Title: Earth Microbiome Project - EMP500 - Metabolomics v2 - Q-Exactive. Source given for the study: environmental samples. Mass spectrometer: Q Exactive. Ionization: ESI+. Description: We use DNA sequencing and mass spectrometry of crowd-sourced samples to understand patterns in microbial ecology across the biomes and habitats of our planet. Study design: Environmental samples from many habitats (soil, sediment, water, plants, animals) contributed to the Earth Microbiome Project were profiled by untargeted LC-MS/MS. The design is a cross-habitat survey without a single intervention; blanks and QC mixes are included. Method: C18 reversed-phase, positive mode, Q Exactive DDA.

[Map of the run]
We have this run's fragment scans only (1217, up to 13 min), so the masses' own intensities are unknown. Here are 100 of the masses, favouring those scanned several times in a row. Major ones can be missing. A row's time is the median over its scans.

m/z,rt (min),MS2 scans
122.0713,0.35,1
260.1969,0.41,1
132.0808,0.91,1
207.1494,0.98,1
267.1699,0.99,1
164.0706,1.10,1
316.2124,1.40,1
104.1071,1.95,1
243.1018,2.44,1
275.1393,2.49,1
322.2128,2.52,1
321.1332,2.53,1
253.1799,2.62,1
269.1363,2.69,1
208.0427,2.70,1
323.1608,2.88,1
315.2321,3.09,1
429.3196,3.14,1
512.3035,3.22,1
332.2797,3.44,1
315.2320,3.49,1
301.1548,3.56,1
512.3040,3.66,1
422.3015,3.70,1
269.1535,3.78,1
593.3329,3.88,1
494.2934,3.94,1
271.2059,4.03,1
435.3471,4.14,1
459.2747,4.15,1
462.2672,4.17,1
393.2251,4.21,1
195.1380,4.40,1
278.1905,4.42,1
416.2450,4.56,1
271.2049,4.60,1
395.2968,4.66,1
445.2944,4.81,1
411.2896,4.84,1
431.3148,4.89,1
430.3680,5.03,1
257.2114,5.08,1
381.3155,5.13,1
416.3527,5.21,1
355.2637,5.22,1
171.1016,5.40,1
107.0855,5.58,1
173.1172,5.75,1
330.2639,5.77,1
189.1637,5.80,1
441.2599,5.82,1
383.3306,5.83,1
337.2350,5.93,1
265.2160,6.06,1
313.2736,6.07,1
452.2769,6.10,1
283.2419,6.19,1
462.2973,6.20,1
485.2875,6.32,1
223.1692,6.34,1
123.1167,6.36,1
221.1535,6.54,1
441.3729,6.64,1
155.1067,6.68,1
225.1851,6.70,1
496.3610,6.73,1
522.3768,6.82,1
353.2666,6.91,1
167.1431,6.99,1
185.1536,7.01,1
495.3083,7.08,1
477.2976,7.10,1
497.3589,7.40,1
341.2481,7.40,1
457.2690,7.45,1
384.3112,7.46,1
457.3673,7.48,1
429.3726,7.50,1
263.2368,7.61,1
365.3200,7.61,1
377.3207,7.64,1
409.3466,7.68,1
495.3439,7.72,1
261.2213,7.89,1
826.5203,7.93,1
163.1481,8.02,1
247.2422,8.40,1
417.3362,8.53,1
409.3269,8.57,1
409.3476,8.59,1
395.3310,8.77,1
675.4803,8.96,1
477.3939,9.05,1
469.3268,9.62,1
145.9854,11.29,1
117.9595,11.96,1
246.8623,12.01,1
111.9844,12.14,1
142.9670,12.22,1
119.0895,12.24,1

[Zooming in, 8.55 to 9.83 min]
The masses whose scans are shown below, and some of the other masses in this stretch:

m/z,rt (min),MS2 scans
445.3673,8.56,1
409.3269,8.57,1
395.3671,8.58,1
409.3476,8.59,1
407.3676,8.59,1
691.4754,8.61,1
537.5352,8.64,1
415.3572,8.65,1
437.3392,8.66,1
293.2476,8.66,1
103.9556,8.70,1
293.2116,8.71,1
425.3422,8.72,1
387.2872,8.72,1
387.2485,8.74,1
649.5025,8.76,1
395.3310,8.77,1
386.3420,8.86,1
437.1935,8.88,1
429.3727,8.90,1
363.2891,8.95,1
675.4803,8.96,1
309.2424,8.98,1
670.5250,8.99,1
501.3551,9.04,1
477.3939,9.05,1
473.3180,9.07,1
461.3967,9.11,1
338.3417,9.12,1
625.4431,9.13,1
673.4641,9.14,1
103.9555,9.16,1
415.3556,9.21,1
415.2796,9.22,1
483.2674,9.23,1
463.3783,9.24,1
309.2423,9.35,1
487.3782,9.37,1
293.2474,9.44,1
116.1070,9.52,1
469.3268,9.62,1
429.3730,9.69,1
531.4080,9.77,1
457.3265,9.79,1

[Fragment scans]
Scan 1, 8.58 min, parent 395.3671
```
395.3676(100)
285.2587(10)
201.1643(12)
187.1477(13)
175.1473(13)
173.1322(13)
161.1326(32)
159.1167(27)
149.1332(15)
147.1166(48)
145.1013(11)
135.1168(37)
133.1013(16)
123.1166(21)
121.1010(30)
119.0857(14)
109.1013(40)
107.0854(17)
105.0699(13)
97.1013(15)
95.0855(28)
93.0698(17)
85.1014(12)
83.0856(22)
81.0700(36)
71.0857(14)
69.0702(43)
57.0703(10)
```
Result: C29H47+; most likely C29H50O2 as [M+H-2H2O]+. No structure assigned. Estimated probability 0.84.
Assigned peaks:
- 395.3676 precursor
- 285.2587 C21H33+ (C8H14 lost)
- 201.1643 C15H21+ (C14H26 lost)
- 187.1477 C14H19+
- 175.1473 C13H19+
- 173.1322 C13H17+
- 161.1326 C12H17+
- 159.1167 C12H15+
- 149.1332 C11H17+
- 147.1166 C11H15+
- 145.1013 C11H13+
- 123.1166 C9H15+
- 119.0857 C9H11+
- 109.1013 C8H13+
- 107.0854 C8H11+
- 105.0699 C8H9+
- 97.1013 C7H13+
- 95.0855 C7H11+
- 93.0698 C7H9+
- 85.1014 C6H13+
- 83.0856 C6H11+
- 81.0700 C6H9+
- 71.0857 C5H11+
- 69.0702 C5H9+
- 57.0703 C4H9+

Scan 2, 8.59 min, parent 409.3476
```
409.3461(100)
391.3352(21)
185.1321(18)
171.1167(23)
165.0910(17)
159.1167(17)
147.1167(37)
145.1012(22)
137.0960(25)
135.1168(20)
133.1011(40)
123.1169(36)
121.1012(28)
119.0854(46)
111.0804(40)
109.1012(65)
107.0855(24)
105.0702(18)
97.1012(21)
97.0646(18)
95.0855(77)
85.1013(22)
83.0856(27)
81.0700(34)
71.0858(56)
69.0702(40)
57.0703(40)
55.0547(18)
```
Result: Ion formula probably C29H45O+. A better scan would help confirm this. Estimated probability 0.90.
Assigned peaks:
- 409.3461 precursor
- 391.3352 C29H43+ (H2O lost)
- 185.1321 C14H17+
- 171.1167 C13H15+
- 159.1167 C12H15+
- 147.1167 C11H15+
- 145.1012 C11H13+
- 137.0960 C9H13O+
- 123.1169 C9H15+
- 119.0854 C9H11+
- 111.0804 C7H11O+
- 109.1012 C8H13+
- 107.0855 C8H11+
- 105.0702 C8H9+
- 97.1012 C7H13+
- 97.0646 C6H9O+
- 95.0855 C7H11+
- 85.1013 C6H13+
- 83.0856 C6H11+
- 81.0700 C6H9+
- 71.0858 C5H11+
- 69.0702 C5H9+
- 57.0703 C4H9+
- 55.0547 C4H7+
Chance of each structure:
- 0.11 Messagenin, CC(=O)C1CCC2(CO)CCC3(C)C(CCC4C5(C)CCC(O)C(C)(C)C5CCC43C)C12 as [M+H-2H2O]+
- 0.05 CC1CCC2(C=O)CCC3(C)C(=CCC4C5(C)CCC(O)C(C)(C)C5CCC43C)C2C1 as [M+H-H2O]+
- 0.04 CC1(C)CCC2(O)C(O)CC3(C)C(=CCC4C5(C)CCC(O)C(C)(C)C5CCC43C)C2C1 as [M+H-2H2O]+
- 0.80 none of these

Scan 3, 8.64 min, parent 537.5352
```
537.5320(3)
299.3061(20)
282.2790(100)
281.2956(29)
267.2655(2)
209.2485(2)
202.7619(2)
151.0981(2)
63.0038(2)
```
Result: [M+H]+ of C34H68N2O2; probably N-[2-(hexadecanoylamino)ethyl]hexadecanamide, CCCCCCCCCCCCCCCC(=O)NCCNC(=O)CCCCCCCCCCCCCCC or a near isomer. Estimated probability 0.72.
Assigned peaks:
- 537.5320 precursor
- 299.3061 C18H39N2O+
- 282.2790 C18H36NO+
- 281.2956 C18H37N2+

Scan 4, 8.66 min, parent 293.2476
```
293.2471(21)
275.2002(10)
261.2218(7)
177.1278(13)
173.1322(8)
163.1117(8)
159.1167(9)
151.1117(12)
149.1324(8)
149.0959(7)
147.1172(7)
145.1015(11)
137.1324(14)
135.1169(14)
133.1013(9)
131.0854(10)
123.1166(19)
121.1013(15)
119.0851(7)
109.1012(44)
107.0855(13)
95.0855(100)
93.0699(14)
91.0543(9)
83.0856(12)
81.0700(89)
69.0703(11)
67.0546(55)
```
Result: Tentatively the lipid FA 18:3 methyl ester (C19H32O2, [M+H]+). Estimated probability 0.58.
Assigned peaks:
- 293.2471 precursor
- 261.2218 C18H29O+ (CH4O lost)
- 177.1278 C12H17O+ (C7H16O lost)
- 163.1117 C11H15O+ (C8H18O lost)
- 159.1167 C12H15+
- 151.1117 C10H15O+ (C9H18O lost)
- 149.1324 C11H17+ (C8H16O2 lost)
- 149.0959 C10H13O+ (C9H20O lost)
- 147.1172 C11H15+ (C8H18O2 lost)
- 145.1015 C11H13+
- 137.1324 C10H17+ (C9H16O2 lost)
- 131.0854 C10H11+
- 123.1166 C9H15+ (C10H18O2 lost)
- 119.0851 C9H11+ (C10H22O2 lost)
- 109.1012 C8H13+ (C11H20O2 lost)
- 107.0855 C8H11+ (C11H22O2 lost)
- 95.0855 C7H11+ (C12H22O2 lost)
- 93.0699 C7H9+
- 91.0543 C7H7+
- 83.0856 C6H11+
- 81.0700 C6H9+
- 69.0703 C5H9+
- 67.0546 C5H7+

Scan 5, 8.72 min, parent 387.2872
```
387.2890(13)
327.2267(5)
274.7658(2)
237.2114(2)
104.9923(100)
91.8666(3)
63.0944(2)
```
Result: Ion formula C23H40NaO3+; adduct and structure open. Another ion of the same compound would help confirm this. Some main peaks are unassigned, so the spectrum may be mixed.

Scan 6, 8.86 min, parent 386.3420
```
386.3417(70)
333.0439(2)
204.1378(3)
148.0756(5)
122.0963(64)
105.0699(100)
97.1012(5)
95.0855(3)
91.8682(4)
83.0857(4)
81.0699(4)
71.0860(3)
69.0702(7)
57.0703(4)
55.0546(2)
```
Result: Tentatively the lipid FA 18:1 amide of phenethylamine (C26H43NO, [M+H]+). Estimated probability 0.54.
Assigned peaks:
- 386.3417 precursor
- 148.0756 C9H10NO+
- 122.0963 C8H12N+
- 105.0699 C8H9+
- 97.1012 C7H13+
- 83.0857 C6H11+
- 69.0702 C5H9+
- 57.0703 C4H9+

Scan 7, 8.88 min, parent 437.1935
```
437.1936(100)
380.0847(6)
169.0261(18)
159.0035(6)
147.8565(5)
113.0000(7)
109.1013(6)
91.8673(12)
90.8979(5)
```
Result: C24H30NaO6+; most likely C24H30O6 as [M+Na]+. No structure assigned.

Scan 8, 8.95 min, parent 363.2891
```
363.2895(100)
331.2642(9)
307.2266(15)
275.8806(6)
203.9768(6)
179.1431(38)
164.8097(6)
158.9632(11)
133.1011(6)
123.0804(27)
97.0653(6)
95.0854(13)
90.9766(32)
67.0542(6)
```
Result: Tentatively methyl 11-(3,4-dimethyl-5-pentylfuran-2-yl)undec-10-enoate, CCCCCc1oc(C=CCCCCCCCCC(=O)OC)c(C)c1C or a related isomer (C23H38O3, [M+H]+). A better scan would help confirm this. Estimated probability 0.64.
Assigned peaks:
- 363.2895 precursor
- 331.2642 C22H35O2+ (CH4O lost)
- 307.2266 C19H31O3+ (C4H8 lost)
- 179.1431 C12H19O+ (C11H20O2 lost)
- 123.0804 C8H11O+
- 97.0653 C6H9O+
- 95.0854 C7H11+
- 67.0542 C5H7+

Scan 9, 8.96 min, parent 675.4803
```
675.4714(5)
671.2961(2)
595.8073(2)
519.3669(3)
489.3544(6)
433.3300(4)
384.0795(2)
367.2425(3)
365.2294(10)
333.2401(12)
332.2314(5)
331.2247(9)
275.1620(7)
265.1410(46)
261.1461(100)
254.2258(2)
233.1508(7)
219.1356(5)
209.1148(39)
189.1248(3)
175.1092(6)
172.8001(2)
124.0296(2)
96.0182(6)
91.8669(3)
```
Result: Ion formula probably C38H68NaO8+. Estimated probability 0.67.
Assigned peaks:
- 489.3544 C28H50NaO5+ (C10H18O3 lost)
- 365.2294 C19H34NaO5+
- 333.2401 C19H34NaO3+
- 331.2247 C19H32NaO3+
- 275.1620 C15H24NaO3+
- 265.1410 C13H22NaO4+
- 261.1461 C14H22NaO3+
- 233.1508 C13H22NaO2+
- 219.1356 C12H20NaO2+
- 209.1148 C10H18NaO3+
- 175.1092 C10H16NaO+

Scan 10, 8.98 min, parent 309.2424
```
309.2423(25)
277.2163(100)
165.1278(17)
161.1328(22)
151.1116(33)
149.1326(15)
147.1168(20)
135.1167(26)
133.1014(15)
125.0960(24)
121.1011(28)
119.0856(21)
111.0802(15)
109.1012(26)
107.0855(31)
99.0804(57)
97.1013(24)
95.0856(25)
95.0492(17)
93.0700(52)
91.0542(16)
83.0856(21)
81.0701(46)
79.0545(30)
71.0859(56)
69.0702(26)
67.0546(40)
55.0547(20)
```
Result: Tentatively the lipid FA 18:3;O methyl ester (C19H32O3, [M+H]+). Estimated probability 0.62.
Assigned peaks:
- 309.2423 precursor
- 277.2163 C18H29O2+ (CH4O lost)
- 165.1278 C11H17O+ (C8H16O2 lost)
- 161.1328 C12H17+ (C7H16O3 lost)
- 151.1116 C10H15O+ (C9H18O2 lost)
- 149.1326 C11H17+ (C8H16O3 lost)
- 147.1168 C11H15+ (C8H18O3 lost)
- 125.0960 C8H13O+ (C11H20O2 lost)
- 119.0856 C9H11+ (C10H22O3 lost)
- 111.0802 C7H11O+ (C12H22O2 lost)
- 109.1012 C8H13+
- 107.0855 C8H11+
- 99.0804 C6H11O+
- 97.1013 C7H13+
- 95.0856 C7H11+
- 95.0492 C6H7O+
- 93.0700 C7H9+
- 91.0542 C7H7+
- 83.0856 C6H11+
- 81.0701 C6H9+
- 79.0545 C6H7+
- 71.0859 C5H11+
- 69.0702 C5H9+
- 67.0546 C5H7+
- 55.0547 C4H7+

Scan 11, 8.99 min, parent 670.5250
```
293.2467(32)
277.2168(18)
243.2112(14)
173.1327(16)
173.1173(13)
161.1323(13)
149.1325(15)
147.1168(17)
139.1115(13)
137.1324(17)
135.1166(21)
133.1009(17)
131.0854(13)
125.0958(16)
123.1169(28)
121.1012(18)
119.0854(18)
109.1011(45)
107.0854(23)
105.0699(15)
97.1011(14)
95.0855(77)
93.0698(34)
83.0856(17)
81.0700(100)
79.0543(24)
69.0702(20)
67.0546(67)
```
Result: C38H72NO8+; most likely C38H68O8 as [M+NH4]+. No structure assigned. Estimated probability 0.76.
Assigned peaks:
- 293.2467 C19H33O2+
- 277.2168 C18H29O2+
- 243.2112 C18H27+
- 173.1327 C13H17+
- 173.1173 C9H17O3+
- 161.1323 C12H17+
- 149.1325 C11H17+
- 147.1168 C11H15+
- 139.1115 C9H15O+
- 137.1324 C10H17+
- 131.0854 C10H11+
- 125.0958 C8H13O+
- 123.1169 C9H15+
- 119.0854 C9H11+
- 109.1011 C8H13+
- 107.0854 C8H11+
- 105.0699 C8H9+
- 97.1011 C7H13+
- 95.0855 C7H11+
- 93.0698 C7H9+
- 83.0856 C6H11+
- 81.0700 C6H9+
- 79.0543 C6H7+
- 69.0702 C5H9+
- 67.0546 C5H7+

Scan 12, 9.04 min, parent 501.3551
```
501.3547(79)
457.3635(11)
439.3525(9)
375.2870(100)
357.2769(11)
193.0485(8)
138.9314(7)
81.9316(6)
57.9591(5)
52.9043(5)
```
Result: Ion formula probably C29H50NaO5+. Another ion of the same compound would help confirm this. Estimated probability 0.67.
Assigned peaks:
- 501.3547 precursor
- 375.2870 C22H40NaO3+ (C7H10O2 lost)
- 357.2769 C22H38NaO2+ (C7H12O3 lost)

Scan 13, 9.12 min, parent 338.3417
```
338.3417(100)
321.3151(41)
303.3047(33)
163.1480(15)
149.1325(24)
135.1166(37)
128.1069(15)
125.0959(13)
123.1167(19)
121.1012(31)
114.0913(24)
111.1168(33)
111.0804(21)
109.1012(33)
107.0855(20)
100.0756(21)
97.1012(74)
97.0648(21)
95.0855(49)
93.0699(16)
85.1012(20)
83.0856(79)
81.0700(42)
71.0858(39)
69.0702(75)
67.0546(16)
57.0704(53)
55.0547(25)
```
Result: C22H44NO+; most likely C22H43NO as [M+H]+. No structure assigned. Estimated probability 0.95.
Assigned peaks:
- 338.3417 precursor
- 321.3151 C22H41O+ (NH3 lost)
- 303.3047 C22H39+ (H2O + NH3 lost)
- 163.1480 C12H19+
- 149.1325 C11H17+
- 128.1069 C7H14NO+
- 125.0959 C8H13O+
- 123.1167 C9H15+
- 114.0913 C6H12NO+
- 111.1168 C8H15+
- 111.0804 C7H11O+
- 109.1012 C8H13+
- 107.0855 C8H11+
- 100.0756 C5H10NO+
- 97.1012 C7H13+
- 97.0648 C6H9O+
- 95.0855 C7H11+
- 93.0699 C7H9+
- 85.1012 C6H13+
- 83.0856 C6H11+
- 81.0700 C6H9+
- 71.0858 C5H11+
- 69.0702 C5H9+
- 67.0546 C5H7+
- 57.0704 C4H9+
- 55.0547 C4H7+

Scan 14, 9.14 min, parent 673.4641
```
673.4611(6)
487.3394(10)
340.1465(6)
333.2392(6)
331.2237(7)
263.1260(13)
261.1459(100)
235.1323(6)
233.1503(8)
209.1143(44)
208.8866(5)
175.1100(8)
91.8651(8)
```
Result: Ranked ion formulas (unconfirmed): C38H66NaO8+ 0.19. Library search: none.

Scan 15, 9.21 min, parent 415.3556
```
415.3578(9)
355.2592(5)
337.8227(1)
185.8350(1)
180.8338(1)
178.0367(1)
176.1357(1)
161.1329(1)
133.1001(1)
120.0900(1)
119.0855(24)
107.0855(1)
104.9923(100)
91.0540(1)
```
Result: Ion formula probably C28H47O2+. A better scan would help confirm this. Some main peaks are unassigned, so the spectrum may be mixed.

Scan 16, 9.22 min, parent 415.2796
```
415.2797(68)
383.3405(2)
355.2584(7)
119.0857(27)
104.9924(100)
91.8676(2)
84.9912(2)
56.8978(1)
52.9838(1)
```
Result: By mass alone: 119.0857 C9H11+. Ranked ion formulas (unconfirmed): C23H44O2PS+ 0.28. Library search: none.

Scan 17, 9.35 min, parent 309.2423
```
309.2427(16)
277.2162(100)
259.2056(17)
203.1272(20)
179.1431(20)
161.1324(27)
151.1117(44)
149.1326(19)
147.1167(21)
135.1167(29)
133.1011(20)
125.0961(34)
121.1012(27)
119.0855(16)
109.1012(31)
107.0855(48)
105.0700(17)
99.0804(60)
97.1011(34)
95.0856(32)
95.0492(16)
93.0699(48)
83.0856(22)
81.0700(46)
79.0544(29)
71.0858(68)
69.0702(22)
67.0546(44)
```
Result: Tentatively the lipid FA 18:3;O methyl ester (C19H32O3, [M+H]+). Estimated probability 0.63.
Assigned peaks:
- 309.2427 precursor
- 277.2162 C18H29O2+ (CH4O lost)
- 259.2056 C18H27O+
- 179.1431 C12H19O+ (C7H14O2 lost)
- 161.1324 C12H17+ (C7H16O3 lost)
- 151.1117 C10H15O+ (C9H18O2 lost)
- 149.1326 C11H17+ (C8H16O3 lost)
- 147.1167 C11H15+ (C8H18O3 lost)
- 125.0961 C8H13O+ (C11H20O2 lost)
- 119.0855 C9H11+ (C10H22O3 lost)
- 109.1012 C8H13+
- 107.0855 C8H11+
- 105.0700 C8H9+
- 99.0804 C6H11O+
- 97.1011 C7H13+
- 95.0856 C7H11+
- 95.0492 C6H7O+
- 93.0699 C7H9+
- 83.0856 C6H11+
- 81.0700 C6H9+
- 79.0544 C6H7+
- 71.0858 C5H11+
- 69.0702 C5H9+
- 67.0546 C5H7+

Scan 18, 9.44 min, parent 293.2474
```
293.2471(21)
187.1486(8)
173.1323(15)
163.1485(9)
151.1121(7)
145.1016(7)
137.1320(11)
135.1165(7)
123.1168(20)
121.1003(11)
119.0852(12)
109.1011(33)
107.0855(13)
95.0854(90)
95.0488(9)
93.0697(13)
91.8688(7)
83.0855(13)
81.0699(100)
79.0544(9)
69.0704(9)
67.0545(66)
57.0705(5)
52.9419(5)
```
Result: Tentatively the lipid FA 18:3 methyl ester (C19H32O2, [M+H]+). Estimated probability 0.58.
Assigned peaks:
- 293.2471 precursor
- 163.1485 C12H19+ (C7H14O2 lost)
- 151.1121 C10H15O+ (C9H18O lost)
- 145.1016 C11H13+
- 137.1320 C10H17+ (C9H16O2 lost)
- 123.1168 C9H15+ (C10H18O2 lost)
- 119.0852 C9H11+ (C10H22O2 lost)
- 109.1011 C8H13+ (C11H20O2 lost)
- 107.0855 C8H11+ (C11H22O2 lost)
- 95.0854 C7H11+ (C12H22O2 lost)
- 95.0488 C6H7O+ (C13H26O lost)
- 93.0697 C7H9+
- 83.0855 C6H11+
- 81.0699 C6H9+
- 79.0544 C6H7+
- 69.0704 C5H9+
- 67.0545 C5H7+
- 57.0705 C4H9+

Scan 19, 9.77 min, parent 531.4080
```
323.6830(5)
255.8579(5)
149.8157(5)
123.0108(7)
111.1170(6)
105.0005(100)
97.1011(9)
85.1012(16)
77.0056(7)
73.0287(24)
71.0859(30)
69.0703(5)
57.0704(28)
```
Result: [M+H]+ of C30H58O5S; probably CCCCCCCCCCCCOC(=O)CCSCCC(=O)OCCCCCCC(O)CCCCC or a near isomer. Estimated probability 0.86.
Assigned peaks:
- 123.0108 C3H7O3S+
- 111.1170 C8H15+
- 105.0005 C3H5O2S+
- 97.1011 C7H13+
- 85.1012 C6H13+
- 77.0056 C2H5OS+
- 73.0287 C3H5O2+
- 71.0859 C5H11+
- 69.0703 C5H9+
- 57.0704 C4H9+

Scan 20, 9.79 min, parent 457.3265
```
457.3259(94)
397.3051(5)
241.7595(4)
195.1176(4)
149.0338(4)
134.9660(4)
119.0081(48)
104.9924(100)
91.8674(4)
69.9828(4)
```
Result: Ranked ion formulas (unconfirmed): C26H50O2PS+ 0.08. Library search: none.

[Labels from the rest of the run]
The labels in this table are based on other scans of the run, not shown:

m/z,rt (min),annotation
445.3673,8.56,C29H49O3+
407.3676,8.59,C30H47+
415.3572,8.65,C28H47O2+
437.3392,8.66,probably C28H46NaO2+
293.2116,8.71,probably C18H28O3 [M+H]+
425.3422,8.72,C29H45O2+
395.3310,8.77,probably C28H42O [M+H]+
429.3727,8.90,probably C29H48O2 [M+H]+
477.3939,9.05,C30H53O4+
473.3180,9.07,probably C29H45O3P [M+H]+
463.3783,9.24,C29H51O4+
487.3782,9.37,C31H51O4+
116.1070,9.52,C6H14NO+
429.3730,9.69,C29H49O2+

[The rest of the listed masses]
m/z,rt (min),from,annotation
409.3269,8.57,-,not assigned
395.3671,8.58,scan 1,probably C29H50O2 [M+H-2H2O]+
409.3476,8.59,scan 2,tentatively C29H45O+
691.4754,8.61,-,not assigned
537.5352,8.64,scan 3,"likely N-[2-(hexadecanoylamino)ethyl]hexadecanamide or an isomer, C34H68N2O2 [M+H]+, usually a lab contaminant"
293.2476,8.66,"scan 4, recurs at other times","tentatively FA 18:3 methyl ester, C19H32O2 [M+H]+ (perhaps background, or a peak's tail)"
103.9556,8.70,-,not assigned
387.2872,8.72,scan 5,probably C23H40NaO3+ (the spectrum may be mixed)
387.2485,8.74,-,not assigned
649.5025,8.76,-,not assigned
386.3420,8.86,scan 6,"tentatively FA 18:1 amide of phenethylamine, C26H43NO [M+H]+"
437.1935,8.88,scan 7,probably C24H30O6 [M+Na]+
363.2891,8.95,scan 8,"tentatively methyl 11-(3,4-dimethyl-5-pentylfuran-2-yl)undec-10-enoate or an isomer, C23H38O3 [M+H]+"
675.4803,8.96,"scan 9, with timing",probably [M+Na]+ of the molecule that gives 670.5250 (C38H68O8)
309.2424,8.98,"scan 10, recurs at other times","tentatively FA 18:3;O methyl ester, C19H32O3 [M+H]+ (perhaps background, or a peak's tail)"
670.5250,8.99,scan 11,probably C38H68O8 [M+NH4]+
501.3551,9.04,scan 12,tentatively C29H50NaO5+
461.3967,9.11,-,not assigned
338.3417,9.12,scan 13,probably C22H43NO [M+H]+
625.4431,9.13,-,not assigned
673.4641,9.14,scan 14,not assigned
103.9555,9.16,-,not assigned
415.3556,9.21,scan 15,tentatively C28H47O2+ (the spectrum may be mixed)
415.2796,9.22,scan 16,not assigned
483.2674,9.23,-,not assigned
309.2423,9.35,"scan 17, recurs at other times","tentatively FA 18:3;O methyl ester, C19H32O3 [M+H]+ (perhaps background, or a peak's tail)"
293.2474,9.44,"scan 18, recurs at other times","tentatively FA 18:3 methyl ester, C19H32O2 [M+H]+ (perhaps background, or a peak's tail)"
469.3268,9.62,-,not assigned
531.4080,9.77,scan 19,"likely CCCCCCCCCCCCOC(=O)CCSCCC(=O)OCCCCCCC(O)CCCCC or an isomer, C30H58O5S [M+H]+, usually a lab contaminant"
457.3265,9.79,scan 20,not assigned

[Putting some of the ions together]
- At 8.99 min, 2 masses probably come from one molecule, C38H68O8: 670.5250 [M+NH4]+ and 675.4803 [M+Na]+.